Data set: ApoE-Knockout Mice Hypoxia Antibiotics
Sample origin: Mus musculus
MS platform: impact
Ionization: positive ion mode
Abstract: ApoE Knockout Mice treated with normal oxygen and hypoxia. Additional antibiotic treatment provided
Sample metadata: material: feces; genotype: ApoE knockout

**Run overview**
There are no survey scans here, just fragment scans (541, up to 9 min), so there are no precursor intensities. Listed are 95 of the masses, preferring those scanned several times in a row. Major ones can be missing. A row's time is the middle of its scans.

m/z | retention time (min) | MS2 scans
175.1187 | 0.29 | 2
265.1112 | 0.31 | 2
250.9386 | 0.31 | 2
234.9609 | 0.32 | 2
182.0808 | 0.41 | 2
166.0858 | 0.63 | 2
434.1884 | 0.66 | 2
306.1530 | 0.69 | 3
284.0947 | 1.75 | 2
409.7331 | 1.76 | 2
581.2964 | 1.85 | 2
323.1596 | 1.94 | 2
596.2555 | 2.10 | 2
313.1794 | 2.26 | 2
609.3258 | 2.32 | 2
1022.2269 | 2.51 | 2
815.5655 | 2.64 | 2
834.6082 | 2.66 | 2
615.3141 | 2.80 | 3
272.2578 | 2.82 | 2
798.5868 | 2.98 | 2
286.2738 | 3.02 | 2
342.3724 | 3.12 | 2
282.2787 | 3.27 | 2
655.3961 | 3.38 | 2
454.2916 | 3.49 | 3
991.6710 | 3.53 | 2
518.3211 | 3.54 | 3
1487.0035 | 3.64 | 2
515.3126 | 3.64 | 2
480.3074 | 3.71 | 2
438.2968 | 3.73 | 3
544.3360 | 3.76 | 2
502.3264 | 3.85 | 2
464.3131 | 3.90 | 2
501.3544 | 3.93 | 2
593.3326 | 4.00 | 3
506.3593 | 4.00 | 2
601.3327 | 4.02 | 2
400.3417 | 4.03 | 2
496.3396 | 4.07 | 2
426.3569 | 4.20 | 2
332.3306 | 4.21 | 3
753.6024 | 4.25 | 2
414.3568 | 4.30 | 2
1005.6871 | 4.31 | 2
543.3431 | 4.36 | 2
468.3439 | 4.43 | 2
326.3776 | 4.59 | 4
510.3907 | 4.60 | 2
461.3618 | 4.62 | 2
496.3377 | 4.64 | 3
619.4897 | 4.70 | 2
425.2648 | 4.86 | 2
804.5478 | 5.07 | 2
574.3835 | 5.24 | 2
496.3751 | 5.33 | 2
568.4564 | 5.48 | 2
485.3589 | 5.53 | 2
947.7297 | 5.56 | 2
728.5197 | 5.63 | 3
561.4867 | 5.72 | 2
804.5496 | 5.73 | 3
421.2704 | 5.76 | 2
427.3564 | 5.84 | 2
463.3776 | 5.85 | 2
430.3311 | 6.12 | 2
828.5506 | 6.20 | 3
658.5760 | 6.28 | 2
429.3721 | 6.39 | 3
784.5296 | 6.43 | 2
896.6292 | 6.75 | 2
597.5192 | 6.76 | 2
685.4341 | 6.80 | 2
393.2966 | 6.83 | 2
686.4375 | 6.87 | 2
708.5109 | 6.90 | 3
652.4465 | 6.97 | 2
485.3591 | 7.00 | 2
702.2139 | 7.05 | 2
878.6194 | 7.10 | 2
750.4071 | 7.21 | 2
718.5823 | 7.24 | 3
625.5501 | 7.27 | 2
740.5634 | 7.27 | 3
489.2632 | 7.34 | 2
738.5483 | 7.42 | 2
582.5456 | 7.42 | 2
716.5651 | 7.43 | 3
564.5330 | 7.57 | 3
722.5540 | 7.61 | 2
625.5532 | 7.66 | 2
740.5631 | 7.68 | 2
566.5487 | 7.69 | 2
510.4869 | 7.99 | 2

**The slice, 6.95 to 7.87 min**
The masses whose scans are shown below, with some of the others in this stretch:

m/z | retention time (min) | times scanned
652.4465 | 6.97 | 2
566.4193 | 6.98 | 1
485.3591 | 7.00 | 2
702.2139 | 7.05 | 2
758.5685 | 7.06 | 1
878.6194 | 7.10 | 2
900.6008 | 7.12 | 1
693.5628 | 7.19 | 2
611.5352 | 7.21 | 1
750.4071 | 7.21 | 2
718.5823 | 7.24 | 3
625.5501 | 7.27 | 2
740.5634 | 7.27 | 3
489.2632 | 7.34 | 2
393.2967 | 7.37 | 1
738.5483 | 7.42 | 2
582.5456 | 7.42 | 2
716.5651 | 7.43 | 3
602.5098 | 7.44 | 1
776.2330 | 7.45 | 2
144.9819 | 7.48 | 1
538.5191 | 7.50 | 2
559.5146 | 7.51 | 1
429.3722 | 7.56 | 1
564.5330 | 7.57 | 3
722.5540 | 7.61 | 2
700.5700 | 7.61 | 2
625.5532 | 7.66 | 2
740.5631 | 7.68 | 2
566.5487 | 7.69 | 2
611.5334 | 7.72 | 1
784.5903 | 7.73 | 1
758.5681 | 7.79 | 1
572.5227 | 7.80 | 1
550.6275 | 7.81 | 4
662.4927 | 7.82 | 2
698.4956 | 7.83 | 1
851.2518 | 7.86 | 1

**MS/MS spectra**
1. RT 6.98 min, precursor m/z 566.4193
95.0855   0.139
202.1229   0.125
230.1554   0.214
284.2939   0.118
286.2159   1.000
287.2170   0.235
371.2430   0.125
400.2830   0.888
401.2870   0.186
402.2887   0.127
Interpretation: Ion formula probably C36H56NO4+.
Peaks: 400.2830 = C25H38NO3+ (loss of C11H18O); 371.2430 = C23H33NO3+•; 286.2159 = C19H28NO+; 284.2939 = C18H38NO+; 95.0855 = C7H11+

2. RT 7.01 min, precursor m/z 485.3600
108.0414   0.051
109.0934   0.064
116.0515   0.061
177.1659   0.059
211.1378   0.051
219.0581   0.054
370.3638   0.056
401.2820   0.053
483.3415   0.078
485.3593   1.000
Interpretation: Ion formula C29H50NaO4+; adduct and structure open. This ion alone may not settle the call.

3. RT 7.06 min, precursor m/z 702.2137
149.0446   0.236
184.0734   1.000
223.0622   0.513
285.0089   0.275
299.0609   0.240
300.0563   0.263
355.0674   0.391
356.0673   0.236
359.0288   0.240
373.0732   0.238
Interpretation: No annotation.

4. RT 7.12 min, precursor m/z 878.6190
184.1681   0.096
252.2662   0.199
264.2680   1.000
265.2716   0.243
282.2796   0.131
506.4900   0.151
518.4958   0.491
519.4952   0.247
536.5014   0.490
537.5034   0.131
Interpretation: Tentatively the lipid Hex2Cer 34:1;O3 (C46H87NO14, [M+H]+).
Peaks: 536.5014 = C34H66NO3+; 506.4900 = C33H64NO2+; 264.2680 = C18H34N+; 184.1681 = C11H22NO+

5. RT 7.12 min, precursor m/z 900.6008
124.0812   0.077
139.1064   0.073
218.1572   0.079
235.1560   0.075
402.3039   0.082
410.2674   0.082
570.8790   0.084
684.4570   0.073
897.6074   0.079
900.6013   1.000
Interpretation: Appears at about the same time as scan 4, and the two masses fit one molecule, C46H87NO14, as [M+H]+ there and [M+Na]+ here. So this ion is probably C46H87NNaO14+.

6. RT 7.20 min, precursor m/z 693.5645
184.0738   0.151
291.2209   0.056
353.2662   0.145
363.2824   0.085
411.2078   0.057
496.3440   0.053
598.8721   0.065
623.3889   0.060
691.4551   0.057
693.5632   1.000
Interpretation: Not annotated.

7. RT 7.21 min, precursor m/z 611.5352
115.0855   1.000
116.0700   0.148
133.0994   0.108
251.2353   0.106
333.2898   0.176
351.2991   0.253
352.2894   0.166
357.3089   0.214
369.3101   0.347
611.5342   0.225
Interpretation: [M+H]+ of C36H70N2O5: NAOrn 15:0/16:0, CCCCCCCCCCCCCCC(=O)OC(CCCCCCCC)CCCCCCC(=O)NC(CCCN)C(=O)O, or an isomer much like it. Class: Carboxylic acids and derivatives.
Candidates for C36H70N2O5 [M+H]+, with the chance of each: NAOrn 15:0/16:0, CCCCCCCCCCCCCCC(=O)OC(CCCCCCCC)CCCCCCC(=O)NC(CCCN)C(=O)O, p=0.15; CCCCCCCCCCCCCC(=O)OC(CCCCCCCC)CCCCCCCC(=O)NC(CCCN)C(=O)O, p=0.12; 5-amino-2-(9-decanoyloxyhenicosanoylamino)pentanoic acid, CCCCCCCCCCCCC(CCCCCCCC(=O)NC(CCCN)C(=O)O)OC(=O)CCCCCCCCC, p=0.08; 5-amino-2-(9-undecanoyloxyicosanoylamino)pentanoic acid, CCCCCCCCCCCC(CCCCCCCC(=O)NC(CCCN)C(=O)O)OC(=O)CCCCCCCCCC, p=0.08; CCCCCCCCCCCCCCCC(=O)OC(CCCCCCC)CCCCCCC(=O)NC(CCCN)C(=O)O, p=0.05; none of these, p=0.52
Peaks: 611.5342 = precursor; 369.3101 = C21H41N2O3+; 357.3089 = C20H41N2O3+; 351.2991 = C21H39N2O2+; 251.2353 = C17H31O+; 116.0700 = C5H10NO2+; 115.0855 = C5H11N2O+

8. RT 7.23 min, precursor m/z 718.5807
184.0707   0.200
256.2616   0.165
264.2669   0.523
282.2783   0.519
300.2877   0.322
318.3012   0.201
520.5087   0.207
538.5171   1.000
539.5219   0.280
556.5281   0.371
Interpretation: C40H80NO9+; most likely C40H79NO9 as [M+H]+. No structure assigned. Class: Fatty Acyls.
Peaks: 556.5281 = C34H70NO4+ (loss of C6H10O5); 538.5171 = C34H68NO3+ (loss of C6H12O6); 300.2877 = C18H38NO2+; 282.2783 = C18H36NO+; 264.2669 = C18H34N+; 256.2616 = C16H34NO+

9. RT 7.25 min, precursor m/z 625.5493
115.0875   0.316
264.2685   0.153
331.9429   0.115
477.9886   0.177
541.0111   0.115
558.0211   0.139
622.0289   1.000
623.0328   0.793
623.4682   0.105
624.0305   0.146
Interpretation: Ion formula probably C37H73N2O5+. A better scan would help confirm this. Some main peaks are unassigned, so the spectrum may be mixed.

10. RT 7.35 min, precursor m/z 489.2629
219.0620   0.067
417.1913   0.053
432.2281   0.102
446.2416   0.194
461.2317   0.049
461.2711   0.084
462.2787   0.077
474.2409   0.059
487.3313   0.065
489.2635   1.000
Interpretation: Ion formula probably C32H33N4O+. A better scan would help confirm this.

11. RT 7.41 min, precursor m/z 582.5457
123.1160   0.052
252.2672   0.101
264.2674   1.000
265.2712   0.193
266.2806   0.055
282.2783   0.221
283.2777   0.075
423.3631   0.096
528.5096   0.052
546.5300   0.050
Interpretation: Likely the lipid Cer 36:1;O3 (C36H71NO4, [M+H]+).
Peaks: 528.5096 = C36H66NO+ (loss of 3 H2O); 282.2783 = C18H36NO+; 264.2674 = C18H34N+; 252.2672 = C17H34N+; 123.1160 = C9H15+

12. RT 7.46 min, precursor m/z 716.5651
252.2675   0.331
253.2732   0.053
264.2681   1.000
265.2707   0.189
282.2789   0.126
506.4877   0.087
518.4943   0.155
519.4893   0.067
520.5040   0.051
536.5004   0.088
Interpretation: Likely the lipid HexCer 34:1;O3 (C40H77NO9, [M+H]+).
Peaks: 536.5004 = C34H66NO3+ (loss of C6H12O6); 519.4893 = C38H63+; 282.2789 = C18H36NO+; 264.2681 = C18H34N+; 252.2675 = C17H34N+

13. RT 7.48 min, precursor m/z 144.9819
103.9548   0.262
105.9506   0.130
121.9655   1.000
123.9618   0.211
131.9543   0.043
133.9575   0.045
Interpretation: Reads as inorganic or metal-containing ion.

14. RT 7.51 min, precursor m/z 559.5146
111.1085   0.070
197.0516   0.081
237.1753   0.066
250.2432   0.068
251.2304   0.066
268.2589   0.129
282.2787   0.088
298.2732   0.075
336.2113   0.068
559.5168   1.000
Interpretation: Ion formula probably C34H68N2NaO2+. This ion alone may not settle the call.

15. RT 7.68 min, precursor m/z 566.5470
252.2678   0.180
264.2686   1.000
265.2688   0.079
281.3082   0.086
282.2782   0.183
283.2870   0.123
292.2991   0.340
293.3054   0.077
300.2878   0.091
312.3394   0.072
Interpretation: ceramide; Cer 36:1;O2; C36H71NO3; [M+H]+.
Peaks: 300.2878 = C18H38NO2+; 292.2991 = C20H38N+; 282.2782 = C18H36NO+; 252.2678 = C17H34N+

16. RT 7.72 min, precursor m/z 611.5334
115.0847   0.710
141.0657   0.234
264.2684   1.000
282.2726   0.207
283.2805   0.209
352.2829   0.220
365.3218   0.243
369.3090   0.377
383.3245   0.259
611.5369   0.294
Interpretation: Ion formula probably C36H71N2O5+. A better scan would help confirm this.

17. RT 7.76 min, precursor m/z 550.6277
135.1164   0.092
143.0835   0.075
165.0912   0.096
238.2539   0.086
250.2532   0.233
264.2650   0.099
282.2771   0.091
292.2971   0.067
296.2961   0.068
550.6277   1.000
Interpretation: Ion formula probably C38H80N+.

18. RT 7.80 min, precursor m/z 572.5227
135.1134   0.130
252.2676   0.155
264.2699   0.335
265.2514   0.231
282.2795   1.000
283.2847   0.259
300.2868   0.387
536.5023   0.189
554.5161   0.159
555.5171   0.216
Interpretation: Ion formula C34H70NO5+; adduct and structure open.

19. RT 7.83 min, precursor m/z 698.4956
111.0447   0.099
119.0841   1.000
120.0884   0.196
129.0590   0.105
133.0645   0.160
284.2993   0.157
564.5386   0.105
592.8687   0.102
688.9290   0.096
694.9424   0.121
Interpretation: Not annotated.

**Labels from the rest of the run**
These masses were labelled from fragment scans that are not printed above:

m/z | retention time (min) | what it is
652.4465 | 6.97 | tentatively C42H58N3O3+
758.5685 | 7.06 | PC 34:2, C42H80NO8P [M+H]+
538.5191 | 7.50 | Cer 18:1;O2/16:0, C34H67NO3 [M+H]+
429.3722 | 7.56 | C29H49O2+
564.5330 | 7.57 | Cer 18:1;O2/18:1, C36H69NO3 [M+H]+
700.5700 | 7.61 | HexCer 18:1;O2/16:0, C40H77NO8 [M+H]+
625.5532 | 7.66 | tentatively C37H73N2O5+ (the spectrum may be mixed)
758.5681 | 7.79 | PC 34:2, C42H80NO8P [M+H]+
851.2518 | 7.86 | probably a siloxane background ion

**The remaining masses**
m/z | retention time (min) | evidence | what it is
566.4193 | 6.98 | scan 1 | tentatively C36H56NO4+
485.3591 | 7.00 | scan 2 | probably C29H50NaO4+
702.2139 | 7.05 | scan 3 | not assigned
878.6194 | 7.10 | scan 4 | tentatively Hex2Cer 34:1;O3, C46H87NO14 [M+H]+
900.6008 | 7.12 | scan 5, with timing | probably [M+Na]+ of the molecule that gives 878.6194 (tentatively Hex2Cer 34:1;O3)
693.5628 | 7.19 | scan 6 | not assigned
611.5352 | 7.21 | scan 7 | NAOrn 15:0/16:0 or an isomer, C36H70N2O5 [M+H]+
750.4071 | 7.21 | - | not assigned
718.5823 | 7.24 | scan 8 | probably C40H79NO9 [M+H]+
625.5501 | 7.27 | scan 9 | tentatively C37H73N2O5+ (the spectrum may be mixed)
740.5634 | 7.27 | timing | probably [M+Na]+ of the molecule that gives 718.5823 (C40H79NO9)
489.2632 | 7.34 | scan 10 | tentatively C32H33N4O+
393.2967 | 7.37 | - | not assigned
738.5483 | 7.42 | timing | probably [M+Na]+ of the molecule that gives 716.5651 (likely HexCer 34:1;O3)
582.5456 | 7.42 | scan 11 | likely Cer 36:1;O3, C36H71NO4 [M+H]+
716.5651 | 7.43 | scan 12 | likely HexCer 34:1;O3, C40H77NO9 [M+H]+
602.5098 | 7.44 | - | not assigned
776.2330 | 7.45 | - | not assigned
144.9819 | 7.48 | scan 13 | probably an inorganic or metal-containing ion
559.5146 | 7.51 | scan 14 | tentatively C34H68N2NaO2+
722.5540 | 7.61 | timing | probably [M+Na]+ of the molecule that gives 700.5700 (HexCer 18:1;O2/16:0)
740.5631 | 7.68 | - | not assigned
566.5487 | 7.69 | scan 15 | Cer 36:1;O2, C36H71NO3 [M+H]+
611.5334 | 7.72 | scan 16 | tentatively C36H71N2O5+
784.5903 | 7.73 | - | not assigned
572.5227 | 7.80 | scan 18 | probably C34H70NO5+
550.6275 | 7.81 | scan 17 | tentatively C38H80N+
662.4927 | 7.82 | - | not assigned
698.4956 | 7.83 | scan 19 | not assigned

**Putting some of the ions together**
- At 7.10 min, 2 masses probably come from one molecule, tentatively Hex2Cer 34:1;O3 (C46H87NO14): 878.6194 [M+H]+ and 900.6008 [M+Na]+.
- At 7.24 min, 2 masses probably come from one molecule, C40H79NO9: 718.5823 [M+H]+ and 740.5634 [M+Na]+.
- At 7.43 min, 2 masses probably come from one molecule, likely HexCer 34:1;O3 (C40H77NO9): 716.5651 [M+H]+ and 738.5483 [M+Na]+.
- At 7.61 min, 2 masses probably come from one molecule, HexCer 18:1;O2/16:0 (C40H77NO8): 700.5700 [M+H]+ and 722.5540 [M+Na]+.